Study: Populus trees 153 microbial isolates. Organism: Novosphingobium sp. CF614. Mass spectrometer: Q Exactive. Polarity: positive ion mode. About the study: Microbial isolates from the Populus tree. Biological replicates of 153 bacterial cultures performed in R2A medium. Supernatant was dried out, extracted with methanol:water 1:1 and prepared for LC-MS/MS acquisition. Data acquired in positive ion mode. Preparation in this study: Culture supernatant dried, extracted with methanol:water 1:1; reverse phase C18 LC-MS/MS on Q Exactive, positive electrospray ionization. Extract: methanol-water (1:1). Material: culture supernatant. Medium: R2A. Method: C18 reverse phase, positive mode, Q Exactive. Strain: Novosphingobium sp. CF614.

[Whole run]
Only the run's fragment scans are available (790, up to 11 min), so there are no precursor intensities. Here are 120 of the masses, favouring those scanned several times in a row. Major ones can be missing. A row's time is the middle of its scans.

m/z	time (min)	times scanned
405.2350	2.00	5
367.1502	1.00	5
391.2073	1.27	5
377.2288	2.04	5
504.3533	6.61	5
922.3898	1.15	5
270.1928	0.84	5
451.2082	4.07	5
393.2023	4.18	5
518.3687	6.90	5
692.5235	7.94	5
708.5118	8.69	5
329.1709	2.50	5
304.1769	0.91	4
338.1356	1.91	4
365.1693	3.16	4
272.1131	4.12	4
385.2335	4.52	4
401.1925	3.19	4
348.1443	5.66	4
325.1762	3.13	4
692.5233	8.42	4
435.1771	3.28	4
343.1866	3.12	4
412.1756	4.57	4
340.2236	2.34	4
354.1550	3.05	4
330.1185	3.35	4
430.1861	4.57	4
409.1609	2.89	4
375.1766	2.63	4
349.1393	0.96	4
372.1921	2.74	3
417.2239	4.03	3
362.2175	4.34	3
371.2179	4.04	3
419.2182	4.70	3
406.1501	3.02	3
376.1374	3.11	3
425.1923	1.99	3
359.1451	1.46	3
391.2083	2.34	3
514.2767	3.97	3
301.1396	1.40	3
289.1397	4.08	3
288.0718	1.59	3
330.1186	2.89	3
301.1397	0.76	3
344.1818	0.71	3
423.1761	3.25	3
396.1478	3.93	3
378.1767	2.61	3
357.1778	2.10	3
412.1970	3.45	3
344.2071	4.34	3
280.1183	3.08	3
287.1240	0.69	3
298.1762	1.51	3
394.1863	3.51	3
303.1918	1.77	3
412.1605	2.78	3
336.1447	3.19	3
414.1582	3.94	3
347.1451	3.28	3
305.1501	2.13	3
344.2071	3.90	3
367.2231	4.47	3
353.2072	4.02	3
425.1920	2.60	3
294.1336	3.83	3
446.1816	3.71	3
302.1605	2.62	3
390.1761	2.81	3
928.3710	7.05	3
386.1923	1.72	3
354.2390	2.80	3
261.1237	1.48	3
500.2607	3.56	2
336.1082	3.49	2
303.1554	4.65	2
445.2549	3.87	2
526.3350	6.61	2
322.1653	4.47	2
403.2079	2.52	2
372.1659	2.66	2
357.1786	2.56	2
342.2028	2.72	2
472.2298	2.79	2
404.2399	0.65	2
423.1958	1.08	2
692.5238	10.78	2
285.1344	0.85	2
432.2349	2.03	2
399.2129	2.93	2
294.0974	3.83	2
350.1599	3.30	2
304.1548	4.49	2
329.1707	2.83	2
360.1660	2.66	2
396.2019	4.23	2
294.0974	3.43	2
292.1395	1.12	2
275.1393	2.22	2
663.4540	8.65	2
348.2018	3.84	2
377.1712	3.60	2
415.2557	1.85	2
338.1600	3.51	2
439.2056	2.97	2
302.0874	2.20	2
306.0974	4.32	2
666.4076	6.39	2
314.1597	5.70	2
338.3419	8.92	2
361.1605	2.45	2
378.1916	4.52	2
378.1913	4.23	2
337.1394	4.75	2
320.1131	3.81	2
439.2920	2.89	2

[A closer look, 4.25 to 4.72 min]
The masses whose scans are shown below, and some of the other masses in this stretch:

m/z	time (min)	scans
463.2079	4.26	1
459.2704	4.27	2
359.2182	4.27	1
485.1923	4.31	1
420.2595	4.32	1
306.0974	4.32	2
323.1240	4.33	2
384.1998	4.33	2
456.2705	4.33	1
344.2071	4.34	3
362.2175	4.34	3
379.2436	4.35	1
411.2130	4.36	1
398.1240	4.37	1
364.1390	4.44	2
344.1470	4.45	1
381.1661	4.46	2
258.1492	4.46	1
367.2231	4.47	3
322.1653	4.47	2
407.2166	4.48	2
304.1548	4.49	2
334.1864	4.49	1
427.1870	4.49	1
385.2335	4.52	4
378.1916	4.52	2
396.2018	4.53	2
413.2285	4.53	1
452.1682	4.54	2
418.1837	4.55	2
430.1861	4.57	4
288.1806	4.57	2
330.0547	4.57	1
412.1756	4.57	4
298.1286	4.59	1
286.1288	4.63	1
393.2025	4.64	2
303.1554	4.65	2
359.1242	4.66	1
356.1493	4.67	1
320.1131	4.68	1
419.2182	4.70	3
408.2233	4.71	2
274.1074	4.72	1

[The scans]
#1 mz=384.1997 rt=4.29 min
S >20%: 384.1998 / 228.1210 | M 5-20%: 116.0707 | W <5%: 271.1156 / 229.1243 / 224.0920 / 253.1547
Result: Likely formula C17H31NO7 ([M+Na]+, ion C17H31NNaO7+). Class: Carboxylic acids and derivatives. Another ion of the same compound would help confirm this.
Annotated peaks: m/z 384.1998 C17H31NNaO7+ (precursor); m/z 271.1156 C11H20NaO6+; m/z 228.1210 C9H19NNaO4+; m/z 116.0707 C5H10NO2+

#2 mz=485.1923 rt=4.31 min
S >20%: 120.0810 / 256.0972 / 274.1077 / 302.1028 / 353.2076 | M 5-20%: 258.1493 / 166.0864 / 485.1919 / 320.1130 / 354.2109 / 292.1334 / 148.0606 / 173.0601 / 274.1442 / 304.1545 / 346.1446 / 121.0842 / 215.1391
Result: Tentative composition C25H29N2O8+.
Annotated peaks: m/z 485.1919 C25H29N2O8+ (precursor); m/z 346.1446 C22H20NO3+; m/z 320.1130 C16H18NO6+; m/z 304.1545 C17H22NO4+; m/z 302.1028 C16H16NO5+; m/z 292.1334 C19H18NO2+; m/z 274.1442 C16H20NO3+; m/z 274.1077 C15H16NO4+; m/z 258.1493 C16H20NO2+; m/z 256.0972 C15H14NO3+; m/z 215.1391 C10H19N2O3+; m/z 173.0601 C11H9O2+; m/z 166.0864 C9H12NO2+; m/z 148.0606 C5H10NO4+; m/z 120.0810 C8H10N+

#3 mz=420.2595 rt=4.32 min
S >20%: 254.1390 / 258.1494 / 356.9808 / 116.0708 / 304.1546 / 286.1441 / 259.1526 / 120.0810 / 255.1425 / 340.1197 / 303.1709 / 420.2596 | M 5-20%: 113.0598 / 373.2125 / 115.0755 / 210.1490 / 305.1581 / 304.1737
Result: Tentative composition C20H38NO8+. The call may need more than this one scan.

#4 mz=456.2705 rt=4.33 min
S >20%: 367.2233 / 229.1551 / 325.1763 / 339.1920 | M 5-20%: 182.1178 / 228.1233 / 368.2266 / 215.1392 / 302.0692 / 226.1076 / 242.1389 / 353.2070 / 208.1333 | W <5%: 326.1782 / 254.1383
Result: Tentative composition C22H38N3O7+.
Annotated peaks: m/z 367.2233 C19H31N2O5+; m/z 353.2070 C18H29N2O5+; m/z 339.1920 C17H27N2O5+; m/z 325.1763 C16H25N2O5+; m/z 254.1383 C13H20NO4+; m/z 242.1389 C12H20NO4+; m/z 229.1551 C11H21N2O3+; m/z 228.1233 C11H18NO4+; m/z 226.1076 C11H16NO4+; m/z 215.1392 C10H19N2O3+; m/z 208.1333 C12H18NO2+; m/z 182.1178 C10H16NO2+

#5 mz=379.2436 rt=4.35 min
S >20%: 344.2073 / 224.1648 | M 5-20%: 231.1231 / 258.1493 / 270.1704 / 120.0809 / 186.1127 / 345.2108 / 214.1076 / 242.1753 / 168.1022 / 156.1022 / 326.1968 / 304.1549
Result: Elutes with scan 1, and the two masses fit one molecule, C17H31NO7, as [M+Na]+ there and [M+NH4]+ here. The ion is then C17H35N2O7+.
Annotated peaks: m/z 344.2073 C17H30NO6+; m/z 326.1968 C17H28NO5+; m/z 270.1704 C14H24NO4+; m/z 242.1753 C13H24NO3+; m/z 231.1231 C11H19O5+; m/z 186.1127 C9H16NO3+; m/z 168.1022 C9H14NO2+; m/z 156.1022 C8H14NO2+; m/z 120.0809 C8H10N+

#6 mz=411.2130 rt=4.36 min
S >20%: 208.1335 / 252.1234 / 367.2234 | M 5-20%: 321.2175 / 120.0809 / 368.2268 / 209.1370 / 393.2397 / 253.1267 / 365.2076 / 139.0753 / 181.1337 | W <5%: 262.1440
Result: Likely formula C20H30N2O7 ([M+H]+, ion C20H31N2O7+). Class: Carboxylic acids and derivatives.
Annotated peaks: m/z 367.2234 C19H31N2O5+; m/z 365.2076 C19H29N2O5+; m/z 321.2175 C18H29N2O3+; m/z 262.1440 C15H20NO3+; m/z 252.1234 C13H18NO4+; m/z 208.1335 C12H18NO2+; m/z 181.1337 C10H17N2O+; m/z 139.0753 C8H11O2+; m/z 120.0809 C8H10N+

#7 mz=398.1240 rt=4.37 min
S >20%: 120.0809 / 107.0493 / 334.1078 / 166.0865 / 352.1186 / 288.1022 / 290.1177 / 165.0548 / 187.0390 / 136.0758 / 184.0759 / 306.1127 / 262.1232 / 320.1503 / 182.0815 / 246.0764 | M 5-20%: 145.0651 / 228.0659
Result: Composition C21H20NO7+; not identified further. Class: Carboxylic acids and derivatives.
Annotated peaks: m/z 352.1186 C20H18NO5+; m/z 334.1078 C20H16NO4+; m/z 306.1127 C19H16NO3+; m/z 290.1177 C19H16NO2+; m/z 288.1022 C19H14NO2+; m/z 262.1232 C18H16NO+; m/z 246.0764 C13H12NO4+; m/z 228.0659 C13H10NO3+; m/z 187.0390 C11H7O3+; m/z 184.0759 C12H10NO+; m/z 182.0815 C9H12NO3+; m/z 166.0865 C9H12NO2+; m/z 165.0548 C9H9O3+; m/z 145.0651 C10H9O+; m/z 136.0758 C8H10NO+; m/z 120.0809 C8H10N+; m/z 107.0493 C7H7O+

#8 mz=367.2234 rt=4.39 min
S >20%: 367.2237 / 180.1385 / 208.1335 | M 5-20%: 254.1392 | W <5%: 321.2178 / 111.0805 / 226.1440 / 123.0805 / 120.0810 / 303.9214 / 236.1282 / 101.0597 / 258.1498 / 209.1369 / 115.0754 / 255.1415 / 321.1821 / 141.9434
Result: Tentative composition C19H31N2O5+.
Annotated peaks: m/z 367.2237 C19H31N2O5+ (precursor); m/z 321.2178 C18H29N2O3+; m/z 321.1821 C17H25N2O4+; m/z 258.1498 C16H20NO2+; m/z 254.1392 C13H20NO4+; m/z 236.1282 C13H18NO3+; m/z 226.1440 C12H20NO3+; m/z 208.1335 C12H18NO2+; m/z 180.1385 C11H18NO+; m/z 123.0805 C8H11O+; m/z 120.0810 C8H10N+; m/z 115.0754 C6H11O2+; m/z 111.0805 C7H11O+; m/z 101.0597 C5H9O2+

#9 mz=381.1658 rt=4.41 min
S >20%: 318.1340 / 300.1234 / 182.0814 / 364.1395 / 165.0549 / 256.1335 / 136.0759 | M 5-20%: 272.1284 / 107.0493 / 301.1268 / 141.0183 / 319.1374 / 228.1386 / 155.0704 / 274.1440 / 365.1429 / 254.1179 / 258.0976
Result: Likely formula C18H21NO7 ([M+NH4]+, ion C18H25N2O7+). Class: Carboxylic acids and derivatives.
Annotated peaks: m/z 364.1395 C18H22NO7+; m/z 318.1340 C17H20NO5+; m/z 300.1234 C17H18NO4+; m/z 274.1440 C16H20NO3+; m/z 272.1284 C16H18NO3+; m/z 258.0976 C11H16NO6+; m/z 256.1335 C16H18NO2+; m/z 254.1179 C16H16NO2+; m/z 228.1386 C15H18NO+; m/z 182.0814 C9H12NO3+; m/z 165.0549 C9H9O3+; m/z 155.0704 C8H11O3+; m/z 141.0183 C6H5O4+; m/z 136.0759 C8H10NO+; m/z 107.0493 C7H7O+

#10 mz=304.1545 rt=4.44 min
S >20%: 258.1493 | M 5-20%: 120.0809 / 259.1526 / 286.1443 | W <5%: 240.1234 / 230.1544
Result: Composition C17H22NO4+; not identified further. Class: Carboxylic acids and derivatives.
Annotated peaks: m/z 286.1443 C17H20NO3+; m/z 258.1493 C16H20NO2+; m/z 240.1234 C12H18NO4+; m/z 230.1544 C15H20NO+; m/z 120.0809 C8H10N+

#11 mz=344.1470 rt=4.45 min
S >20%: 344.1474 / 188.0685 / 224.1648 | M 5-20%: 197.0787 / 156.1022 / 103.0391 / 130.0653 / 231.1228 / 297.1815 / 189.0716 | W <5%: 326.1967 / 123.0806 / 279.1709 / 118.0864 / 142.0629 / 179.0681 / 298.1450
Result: Likely formula C17H23NO5 ([M+Na]+, ion C17H23NNaO5+). Class: Carboxylic acids and derivatives. Another ion of the same compound would help confirm this.
Annotated peaks: m/z 344.1474 C17H23NNaO5+ (precursor); m/z 231.1228 C11H19O5+; m/z 224.1648 C13H22NO2+; m/z 197.0787 C8H14NaO4+; m/z 188.0685 C9H11NNaO2+; m/z 179.0681 C8H12NaO3+; m/z 156.1022 C8H14NO2+; m/z 142.0629 C8H9NNa+; m/z 130.0653 C9H8N+; m/z 123.0806 C8H11O+; m/z 118.0864 C5H12NO2+; m/z 103.0391 C4H7O3+

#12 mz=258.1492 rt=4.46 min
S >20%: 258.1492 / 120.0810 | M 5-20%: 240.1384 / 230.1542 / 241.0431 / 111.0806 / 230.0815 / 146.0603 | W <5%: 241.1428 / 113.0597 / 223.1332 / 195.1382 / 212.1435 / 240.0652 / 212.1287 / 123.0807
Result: Composition C16H20NO2+; not identified further.
Annotated peaks: m/z 258.1492 C16H20NO2+ (precursor); m/z 240.1384 C16H18NO+; m/z 230.1542 C15H20NO+; m/z 212.1435 C15H18N+; m/z 146.0603 C9H8NO+; m/z 123.0807 C8H11O+; m/z 120.0810 C8H10N+; m/z 113.0597 C6H9O2+; m/z 111.0806 C7H11O+

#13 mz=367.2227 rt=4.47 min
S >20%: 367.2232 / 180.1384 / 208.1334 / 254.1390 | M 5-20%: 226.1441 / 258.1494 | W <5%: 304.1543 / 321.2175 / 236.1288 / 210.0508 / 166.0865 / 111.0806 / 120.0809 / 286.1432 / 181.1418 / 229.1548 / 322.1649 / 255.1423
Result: Tentative composition C19H31N2O5+.
Annotated peaks: m/z 367.2232 C19H31N2O5+ (precursor); m/z 322.1649 C17H24NO5+; m/z 321.2175 C18H29N2O3+; m/z 304.1543 C17H22NO4+; m/z 286.1432 C17H20NO3+; m/z 258.1494 C16H20NO2+; m/z 254.1390 C13H20NO4+; m/z 236.1288 C13H18NO3+; m/z 229.1548 C11H21N2O3+; m/z 226.1441 C12H20NO3+; m/z 208.1334 C12H18NO2+; m/z 180.1384 C11H18NO+; m/z 166.0865 C9H12NO2+; m/z 120.0809 C8H10N+; m/z 111.0806 C7H11O+

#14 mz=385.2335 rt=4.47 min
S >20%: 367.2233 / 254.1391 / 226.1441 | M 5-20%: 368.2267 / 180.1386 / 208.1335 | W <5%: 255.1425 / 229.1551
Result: Likely formula C19H32N2O6 ([M+H]+, ion C19H33N2O6+). Class: Carboxylic acids and derivatives.
Annotated peaks: m/z 367.2233 C19H31N2O5+; m/z 254.1391 C13H20NO4+; m/z 229.1551 C11H21N2O3+; m/z 226.1441 C12H20NO3+; m/z 208.1335 C12H18NO2+; m/z 180.1386 C11H18NO+

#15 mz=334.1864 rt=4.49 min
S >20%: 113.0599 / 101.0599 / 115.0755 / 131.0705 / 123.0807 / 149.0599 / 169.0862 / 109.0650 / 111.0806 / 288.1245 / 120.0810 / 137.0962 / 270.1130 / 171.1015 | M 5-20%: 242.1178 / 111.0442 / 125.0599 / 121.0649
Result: Tentative composition C15H28NO7+.
Annotated peaks: m/z 171.1015 C9H15O3+; m/z 169.0862 C9H13O3+; m/z 149.0599 C9H9O2+; m/z 137.0962 C9H13O+; m/z 131.0705 C6H11O3+; m/z 125.0599 C7H9O2+; m/z 123.0807 C8H11O+; m/z 121.0649 C8H9O+; m/z 115.0755 C6H11O2+; m/z 113.0599 C6H9O2+; m/z 111.0806 C7H11O+; m/z 111.0442 C6H7O2+; m/z 109.0650 C7H9O+; m/z 101.0599 C5H9O2+

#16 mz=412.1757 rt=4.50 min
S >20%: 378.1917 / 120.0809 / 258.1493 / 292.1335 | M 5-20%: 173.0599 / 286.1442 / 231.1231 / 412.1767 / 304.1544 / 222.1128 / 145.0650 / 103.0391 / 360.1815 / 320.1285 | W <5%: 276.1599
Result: Tentative composition C23H26NO6+.
Annotated peaks: m/z 412.1767 C23H26NO6+ (precursor); m/z 320.1285 C20H18NO3+; m/z 304.1544 C17H22NO4+; m/z 292.1335 C19H18NO2+; m/z 286.1442 C17H20NO3+; m/z 276.1599 C16H22NO3+; m/z 258.1493 C16H20NO2+; m/z 231.1231 C11H19O5+; m/z 222.1128 C12H16NO3+; m/z 173.0599 C11H9O2+; m/z 145.0650 C10H9O+; m/z 120.0809 C8H10N+; m/z 103.0391 C4H7O3+

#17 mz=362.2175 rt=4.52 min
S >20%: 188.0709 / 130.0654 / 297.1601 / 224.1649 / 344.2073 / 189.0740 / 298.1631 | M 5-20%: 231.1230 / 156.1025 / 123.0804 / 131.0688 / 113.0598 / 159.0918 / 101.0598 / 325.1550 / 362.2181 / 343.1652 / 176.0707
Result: This mass peaks at the same time as that of scan 1, and the two masses fit one molecule, C17H31NO7, as [M+Na]+ there and [M+H]+ here. The ion is then C17H32NO7+.
Annotated peaks: m/z 362.2181 C17H32NO7+ (precursor); m/z 344.2073 C17H30NO6+; m/z 231.1230 C11H19O5+; m/z 224.1649 C13H22NO2+; m/z 188.0709 C11H10NO2+; m/z 176.0707 C10H10NO2+; m/z 156.1025 C8H14NO2+; m/z 130.0654 C9H8N+; m/z 123.0804 C8H11O+; m/z 113.0598 C6H9O2+; m/z 101.0598 C5H9O2+

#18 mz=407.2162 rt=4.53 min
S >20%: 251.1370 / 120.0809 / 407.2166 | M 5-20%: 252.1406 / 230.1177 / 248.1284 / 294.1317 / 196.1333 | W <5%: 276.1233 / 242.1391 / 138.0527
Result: Elutes with scan 14, and the two masses fit one molecule, C19H32N2O6, as [M+H]+ there and [M+Na]+ here. The ion is then C19H32N2NaO6+.
Annotated peaks: m/z 407.2166 C19H32N2NaO6+ (precursor); m/z 294.1317 C13H21NNaO5+; m/z 251.1370 C11H20N2NaO3+; m/z 248.1284 C14H18NO3+; m/z 242.1391 C12H20NO4+; m/z 196.1333 C11H18NO2+; m/z 138.0527 C5H9NNaO2+; m/z 120.0809 C8H10N+

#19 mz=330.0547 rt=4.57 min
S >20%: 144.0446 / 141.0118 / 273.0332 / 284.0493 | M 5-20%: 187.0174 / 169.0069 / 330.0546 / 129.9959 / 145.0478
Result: [M+H]+ of C15H11N3O4S, probably Indolokine A3, O=C(O)CNC(=O)c1csc(C(=O)c2c[nH]c3ccccc23)n1. Class: Carboxylic acids and derivatives.
Annotated peaks: m/z 330.0546 C15H12N3O4S+ (precursor); m/z 284.0493 C14H10N3O2S+; m/z 273.0332 C13H9N2O3S+; m/z 169.0069 C6H5N2O2S+; m/z 144.0446 C9H6NO+ from *C(=O)c1c[nH]c2ccccc12; m/z 141.0118 C5H5N2OS+; m/z 129.9959 C4H4NO2S+
Possible structures for C15H11N3O4S [M+H]+ (probability): Indolokine A3, O=C(O)CNC(=O)c1csc(C(=O)c2c[nH]c3ccccc23)n1 78%; none of these 22%

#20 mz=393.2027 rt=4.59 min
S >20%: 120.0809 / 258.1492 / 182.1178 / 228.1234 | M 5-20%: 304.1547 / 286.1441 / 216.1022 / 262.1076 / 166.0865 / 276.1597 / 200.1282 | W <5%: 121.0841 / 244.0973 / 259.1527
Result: Tentative composition C20H29N2O6+.
Annotated peaks: m/z 304.1547 C17H22NO4+; m/z 286.1441 C17H20NO3+; m/z 276.1597 C16H22NO3+; m/z 262.1076 C14H16NO4+; m/z 258.1492 C16H20NO2+; m/z 244.0973 C14H14NO3+; m/z 228.1234 C11H18NO4+; m/z 216.1022 C13H14NO2+; m/z 200.1282 C10H18NO3+; m/z 182.1178 C10H16NO2+; m/z 166.0865 C9H12NO2+; m/z 120.0809 C8H10N+

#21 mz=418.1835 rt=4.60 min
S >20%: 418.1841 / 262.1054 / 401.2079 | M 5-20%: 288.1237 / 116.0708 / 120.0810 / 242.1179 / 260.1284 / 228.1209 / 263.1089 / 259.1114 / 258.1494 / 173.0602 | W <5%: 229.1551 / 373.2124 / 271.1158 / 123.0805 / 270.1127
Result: Likely formula C20H29NO7 ([M+Na]+, ion C20H29NNaO7+). Class: Carboxylic acids and derivatives. Another ion of the same compound would help confirm this.
Annotated peaks: m/z 418.1841 C20H29NNaO7+ (precursor); m/z 288.1237 C16H18NO4+; m/z 271.1158 C11H20NaO6+; m/z 262.1054 C12H17NNaO4+; m/z 260.1284 C15H18NO3+; m/z 259.1114 C19H15O+; m/z 258.1494 C16H20NO2+; m/z 242.1179 C15H16NO2+; m/z 228.1209 C9H19NNaO4+; m/z 173.0602 C11H9O2+; m/z 123.0805 C8H11O+; m/z 120.0810 C8H10N+; m/z 116.0708 C5H10NO2+

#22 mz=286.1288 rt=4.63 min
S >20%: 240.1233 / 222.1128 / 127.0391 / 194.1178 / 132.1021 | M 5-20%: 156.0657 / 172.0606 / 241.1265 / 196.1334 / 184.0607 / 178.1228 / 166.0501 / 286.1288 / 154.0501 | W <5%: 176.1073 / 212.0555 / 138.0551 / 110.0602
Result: Composition C13H20NO6+; not identified further. Class: Carboxylic acids and derivatives.
Annotated peaks: m/z 286.1288 C13H20NO6+ (precursor); m/z 240.1233 C12H18NO4+; m/z 222.1128 C12H16NO3+; m/z 212.0555 C9H10NO5+; m/z 196.1334 C11H18NO2+; m/z 194.1178 C11H16NO2+; m/z 184.0607 C8H10NO4+; m/z 178.1228 C11H16NO+; m/z 176.1073 C11H14NO+; m/z 172.0606 C7H10NO4+; m/z 166.0501 C8H8NO3+; m/z 156.0657 C7H10NO3+; m/z 154.0501 C7H8NO3+; m/z 138.0551 C7H8NO2+; m/z 132.1021 C6H14NO2+; m/z 127.0391 C6H7O3+; m/z 110.0602 C6H8NO+

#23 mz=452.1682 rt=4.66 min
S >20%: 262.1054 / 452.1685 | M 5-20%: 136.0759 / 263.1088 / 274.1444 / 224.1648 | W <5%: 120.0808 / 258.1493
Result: Likely formula C23H27NO7 ([M+Na]+, ion C23H27NNaO7+). Class: Carboxylic acids and derivatives. Another ion of the same compound would help confirm this.
Annotated peaks: m/z 452.1685 C23H27NNaO7+ (precursor); m/z 274.1444 C16H20NO3+; m/z 262.1054 C12H17NNaO4+; m/z 258.1493 C16H20NO2+; m/z 224.1648 C13H22NO2+; m/z 136.0759 C8H10NO+; m/z 120.0808 C8H10N+

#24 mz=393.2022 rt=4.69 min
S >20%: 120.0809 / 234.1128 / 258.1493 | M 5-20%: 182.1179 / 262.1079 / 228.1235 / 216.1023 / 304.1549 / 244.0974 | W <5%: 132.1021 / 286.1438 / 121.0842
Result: Tentative composition C20H29N2O6+. Another ion of the same compound would help confirm this.
Annotated peaks: m/z 304.1549 C17H22NO4+; m/z 286.1438 C17H20NO3+; m/z 262.1079 C14H16NO4+; m/z 258.1493 C16H20NO2+; m/z 244.0974 C14H14NO3+; m/z 234.1128 C13H16NO3+; m/z 228.1235 C11H18NO4+; m/z 216.1023 C13H14NO2+; m/z 182.1179 C10H16NO2+; m/z 132.1021 C6H14NO2+; m/z 120.0809 C8H10N+

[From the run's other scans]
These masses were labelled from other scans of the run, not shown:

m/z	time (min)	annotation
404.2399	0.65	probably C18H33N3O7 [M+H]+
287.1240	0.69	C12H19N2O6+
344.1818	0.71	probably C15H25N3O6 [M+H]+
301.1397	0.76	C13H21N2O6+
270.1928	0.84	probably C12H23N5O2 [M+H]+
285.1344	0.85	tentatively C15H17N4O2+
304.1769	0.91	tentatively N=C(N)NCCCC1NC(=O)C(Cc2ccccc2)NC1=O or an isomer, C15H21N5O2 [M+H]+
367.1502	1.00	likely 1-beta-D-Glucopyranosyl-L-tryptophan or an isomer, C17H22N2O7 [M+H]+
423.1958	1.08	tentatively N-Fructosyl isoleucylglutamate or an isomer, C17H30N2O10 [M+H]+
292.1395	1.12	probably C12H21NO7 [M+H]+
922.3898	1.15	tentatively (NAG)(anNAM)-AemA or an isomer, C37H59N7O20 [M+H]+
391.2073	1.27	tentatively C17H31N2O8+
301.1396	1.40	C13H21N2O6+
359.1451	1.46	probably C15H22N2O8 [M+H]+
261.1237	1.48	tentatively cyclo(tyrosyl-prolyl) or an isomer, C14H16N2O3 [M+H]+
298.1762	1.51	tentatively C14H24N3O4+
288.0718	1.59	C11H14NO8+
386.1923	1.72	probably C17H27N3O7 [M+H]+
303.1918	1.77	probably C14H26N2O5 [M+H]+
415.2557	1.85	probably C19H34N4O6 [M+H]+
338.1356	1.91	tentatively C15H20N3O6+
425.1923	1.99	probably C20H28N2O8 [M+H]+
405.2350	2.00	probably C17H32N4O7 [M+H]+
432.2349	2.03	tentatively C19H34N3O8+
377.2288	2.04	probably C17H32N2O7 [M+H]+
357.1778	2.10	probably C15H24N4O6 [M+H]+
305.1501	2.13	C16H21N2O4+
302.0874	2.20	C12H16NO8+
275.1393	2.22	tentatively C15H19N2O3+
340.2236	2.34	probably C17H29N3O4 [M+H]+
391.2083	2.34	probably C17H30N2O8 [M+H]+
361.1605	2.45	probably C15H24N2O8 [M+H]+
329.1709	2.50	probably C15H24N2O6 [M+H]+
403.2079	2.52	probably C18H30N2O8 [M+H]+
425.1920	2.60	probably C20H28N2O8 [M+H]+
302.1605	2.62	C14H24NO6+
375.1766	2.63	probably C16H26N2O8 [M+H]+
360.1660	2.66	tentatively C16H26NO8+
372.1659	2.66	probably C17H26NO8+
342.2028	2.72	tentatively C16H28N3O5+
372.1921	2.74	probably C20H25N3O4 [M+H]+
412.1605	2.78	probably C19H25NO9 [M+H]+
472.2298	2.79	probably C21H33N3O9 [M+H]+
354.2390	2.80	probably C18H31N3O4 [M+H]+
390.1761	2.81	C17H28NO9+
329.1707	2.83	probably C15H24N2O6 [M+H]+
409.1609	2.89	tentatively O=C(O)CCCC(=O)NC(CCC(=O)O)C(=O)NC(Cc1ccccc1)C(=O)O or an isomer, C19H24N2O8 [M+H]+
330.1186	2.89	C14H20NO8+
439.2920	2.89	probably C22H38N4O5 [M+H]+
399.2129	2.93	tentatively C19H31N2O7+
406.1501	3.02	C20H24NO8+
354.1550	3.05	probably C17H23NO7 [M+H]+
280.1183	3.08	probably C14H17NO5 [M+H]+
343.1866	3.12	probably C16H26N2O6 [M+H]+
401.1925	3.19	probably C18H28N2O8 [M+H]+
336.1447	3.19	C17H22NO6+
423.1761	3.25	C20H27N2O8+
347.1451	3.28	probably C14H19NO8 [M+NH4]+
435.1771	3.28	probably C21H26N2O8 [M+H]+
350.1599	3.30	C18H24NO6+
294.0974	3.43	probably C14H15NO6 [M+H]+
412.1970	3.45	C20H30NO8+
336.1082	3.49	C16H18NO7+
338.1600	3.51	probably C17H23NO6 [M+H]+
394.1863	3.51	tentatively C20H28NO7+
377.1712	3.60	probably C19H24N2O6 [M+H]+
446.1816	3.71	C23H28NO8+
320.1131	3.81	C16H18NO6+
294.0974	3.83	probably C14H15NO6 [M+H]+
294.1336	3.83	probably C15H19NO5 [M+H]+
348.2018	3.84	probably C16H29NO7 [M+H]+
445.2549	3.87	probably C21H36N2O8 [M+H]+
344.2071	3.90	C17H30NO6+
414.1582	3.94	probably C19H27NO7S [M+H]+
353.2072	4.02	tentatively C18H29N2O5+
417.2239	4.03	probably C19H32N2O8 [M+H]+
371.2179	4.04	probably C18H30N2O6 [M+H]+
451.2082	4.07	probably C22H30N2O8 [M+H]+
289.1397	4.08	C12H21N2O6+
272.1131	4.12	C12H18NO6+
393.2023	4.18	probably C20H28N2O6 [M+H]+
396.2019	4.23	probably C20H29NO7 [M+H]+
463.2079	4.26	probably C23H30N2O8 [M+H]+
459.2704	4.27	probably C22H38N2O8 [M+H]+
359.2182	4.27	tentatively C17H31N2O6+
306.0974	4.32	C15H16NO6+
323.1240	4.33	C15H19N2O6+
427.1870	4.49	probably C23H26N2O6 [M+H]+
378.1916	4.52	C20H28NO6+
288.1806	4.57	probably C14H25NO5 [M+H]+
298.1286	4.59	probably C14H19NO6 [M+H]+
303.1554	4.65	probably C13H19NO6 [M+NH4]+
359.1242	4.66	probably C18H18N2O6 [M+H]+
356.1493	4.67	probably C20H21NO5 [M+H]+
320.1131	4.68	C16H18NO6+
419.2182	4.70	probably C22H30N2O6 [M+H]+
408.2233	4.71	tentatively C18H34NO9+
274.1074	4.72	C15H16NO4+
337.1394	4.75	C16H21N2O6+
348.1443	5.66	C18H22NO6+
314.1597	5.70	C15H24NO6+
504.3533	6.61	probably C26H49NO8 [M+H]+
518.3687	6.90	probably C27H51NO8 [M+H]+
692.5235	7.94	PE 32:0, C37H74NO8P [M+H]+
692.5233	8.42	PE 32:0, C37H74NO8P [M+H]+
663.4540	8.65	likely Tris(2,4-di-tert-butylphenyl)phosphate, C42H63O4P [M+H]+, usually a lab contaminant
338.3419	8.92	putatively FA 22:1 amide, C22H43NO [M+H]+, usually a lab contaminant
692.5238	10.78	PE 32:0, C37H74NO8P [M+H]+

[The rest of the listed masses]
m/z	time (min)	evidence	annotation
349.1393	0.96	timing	probably [M+H-H2O]+ of the molecule that gives 367.1502 (likely 1-beta-D-Glucopyranosyl-L-tryptophan or an isomer)
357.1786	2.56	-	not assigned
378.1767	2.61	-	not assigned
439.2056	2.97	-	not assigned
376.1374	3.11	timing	probably [M+Na]+ of the molecule that gives 354.1550 (C17H23NO7)
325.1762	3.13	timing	probably [M+H-H2O]+ of the molecule that gives 343.1866 (C16H26N2O6)
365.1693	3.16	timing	probably [M+Na]+ of the molecule that gives 343.1866 (C16H26N2O6)
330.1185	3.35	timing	probably [M+H]+ of the molecule that gives 347.1451 (C14H19NO8)
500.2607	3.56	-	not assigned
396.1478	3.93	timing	probably [M+H-H2O]+ of the molecule that gives 414.1582 (C19H27NO7S)
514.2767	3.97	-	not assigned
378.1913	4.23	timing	probably [M+H-H2O]+ of the molecule that gives 396.2019 (C20H29NO7)
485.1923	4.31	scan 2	tentatively C25H29N2O8+
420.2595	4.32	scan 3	tentatively C20H38NO8+
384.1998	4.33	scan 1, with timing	probably [M+Na]+ of the molecule that gives 362.2175 (C17H31NO7)
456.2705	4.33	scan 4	tentatively C22H38N3O7+
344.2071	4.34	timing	probably [M+H-H2O]+ of the molecule that gives 362.2175 (C17H31NO7)
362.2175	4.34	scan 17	probably C17H31NO7 [M+H]+
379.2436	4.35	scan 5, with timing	probably [M+NH4]+ of the molecule that gives 362.2175 (C17H31NO7)
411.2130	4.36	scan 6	probably C20H30N2O7 [M+H]+
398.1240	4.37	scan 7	C21H20NO7+
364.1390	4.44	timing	probably [M+H]+ of the molecule that gives 381.1661 (C18H21NO7)
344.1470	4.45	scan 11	probably C17H23NO5 [M+Na]+
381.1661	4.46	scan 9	probably C18H21NO7 [M+NH4]+
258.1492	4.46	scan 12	C16H20NO2+
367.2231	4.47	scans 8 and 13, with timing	probably [M+H-H2O]+ of the molecule that gives 385.2335 (C19H32N2O6)
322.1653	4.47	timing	probably [M+H]+ of the molecule that gives 344.1470 (C17H23NO5)
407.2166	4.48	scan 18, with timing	probably [M+Na]+ of the molecule that gives 385.2335 (C19H32N2O6)
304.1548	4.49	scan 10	C17H22NO4+
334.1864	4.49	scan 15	tentatively C15H28NO7+
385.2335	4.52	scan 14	probably C19H32N2O6 [M+H]+
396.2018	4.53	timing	probably [M+H]+ of the molecule that gives 418.1837 (C20H29NO7)
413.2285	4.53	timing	probably [M+NH4]+ of the molecule that gives 418.1837 (C20H29NO7)
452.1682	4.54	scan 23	probably C23H27NO7 [M+Na]+
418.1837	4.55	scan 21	probably C20H29NO7 [M+Na]+
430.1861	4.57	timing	probably [M+H]+ of the molecule that gives 452.1682 (C23H27NO7)
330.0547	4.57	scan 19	likely Indolokine A3, C15H11N3O4S [M+H]+
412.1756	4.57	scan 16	tentatively C23H26NO6+
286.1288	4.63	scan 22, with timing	probably [M+H]+ of the molecule that gives 303.1554 (C13H19NO6)
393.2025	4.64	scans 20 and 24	tentatively C20H29N2O6+
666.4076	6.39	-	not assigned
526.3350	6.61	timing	probably [M+Na]+ of the molecule that gives 504.3533 (C26H49NO8)
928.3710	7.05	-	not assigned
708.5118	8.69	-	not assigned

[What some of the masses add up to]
- At 1.00 min, 2 masses probably come from one molecule, likely 1-beta-D-Glucopyranosyl-L-tryptophan or an isomer (C17H22N2O7): 367.1502 [M+H]+ and 349.1393 [M+H-H2O]+.
- At 3.05 min, 2 masses probably come from one molecule, C17H23NO7: 354.1550 [M+H]+ and 376.1374 [M+Na]+.
- At 3.12 min, 3 masses probably come from one molecule, C16H26N2O6: 343.1866 [M+H]+, 365.1693 [M+Na]+ and 325.1762 [M+H-H2O]+.
- At 3.28 min, 2 masses probably come from one molecule, C14H19NO8: 347.1451 [M+NH4]+ and 330.1185 [M+H]+.
- At 3.94 min, 2 masses probably come from one molecule, C19H27NO7S: 414.1582 [M+H]+ and 396.1478 [M+H-H2O]+.
- At 4.23 min, 2 masses probably come from one molecule, C20H29NO7: 396.2019 [M+H]+ and 378.1913 [M+H-H2O]+.
- At 4.34 min, 4 masses probably come from one molecule, C17H31NO7: 362.2175 [M+H]+, 384.1998 [M+Na]+, 379.2436 [M+NH4]+ and 344.2071 [M+H-H2O]+.
- At 4.45 min, 2 masses probably come from one molecule, C17H23NO5: 344.1470 [M+Na]+ and 322.1653 [M+H]+.
- At 4.46 min, 2 masses probably come from one molecule, C18H21NO7: 381.1661 [M+NH4]+ and 364.1390 [M+H]+.
- At 4.52 min, 3 masses probably come from one molecule, C19H32N2O6: 385.2335 [M+H]+, 407.2166 [M+Na]+ and 367.2231 [M+H-H2O]+.
- At 4.54 min, 2 masses probably come from one molecule, C23H27NO7: 452.1682 [M+Na]+ and 430.1861 [M+H]+.
- At 4.55 min, 3 masses probably come from one molecule, C20H29NO7: 418.1837 [M+Na]+, 396.2018 [M+H]+ and 413.2285 [M+NH4]+.
- At 4.65 min, 2 masses probably come from one molecule, C13H19NO6: 303.1554 [M+NH4]+ and 286.1288 [M+H]+.
- At 6.61 min, 2 masses probably come from one molecule, C26H49NO8: 504.3533 [M+H]+ and 526.3350 [M+Na]+.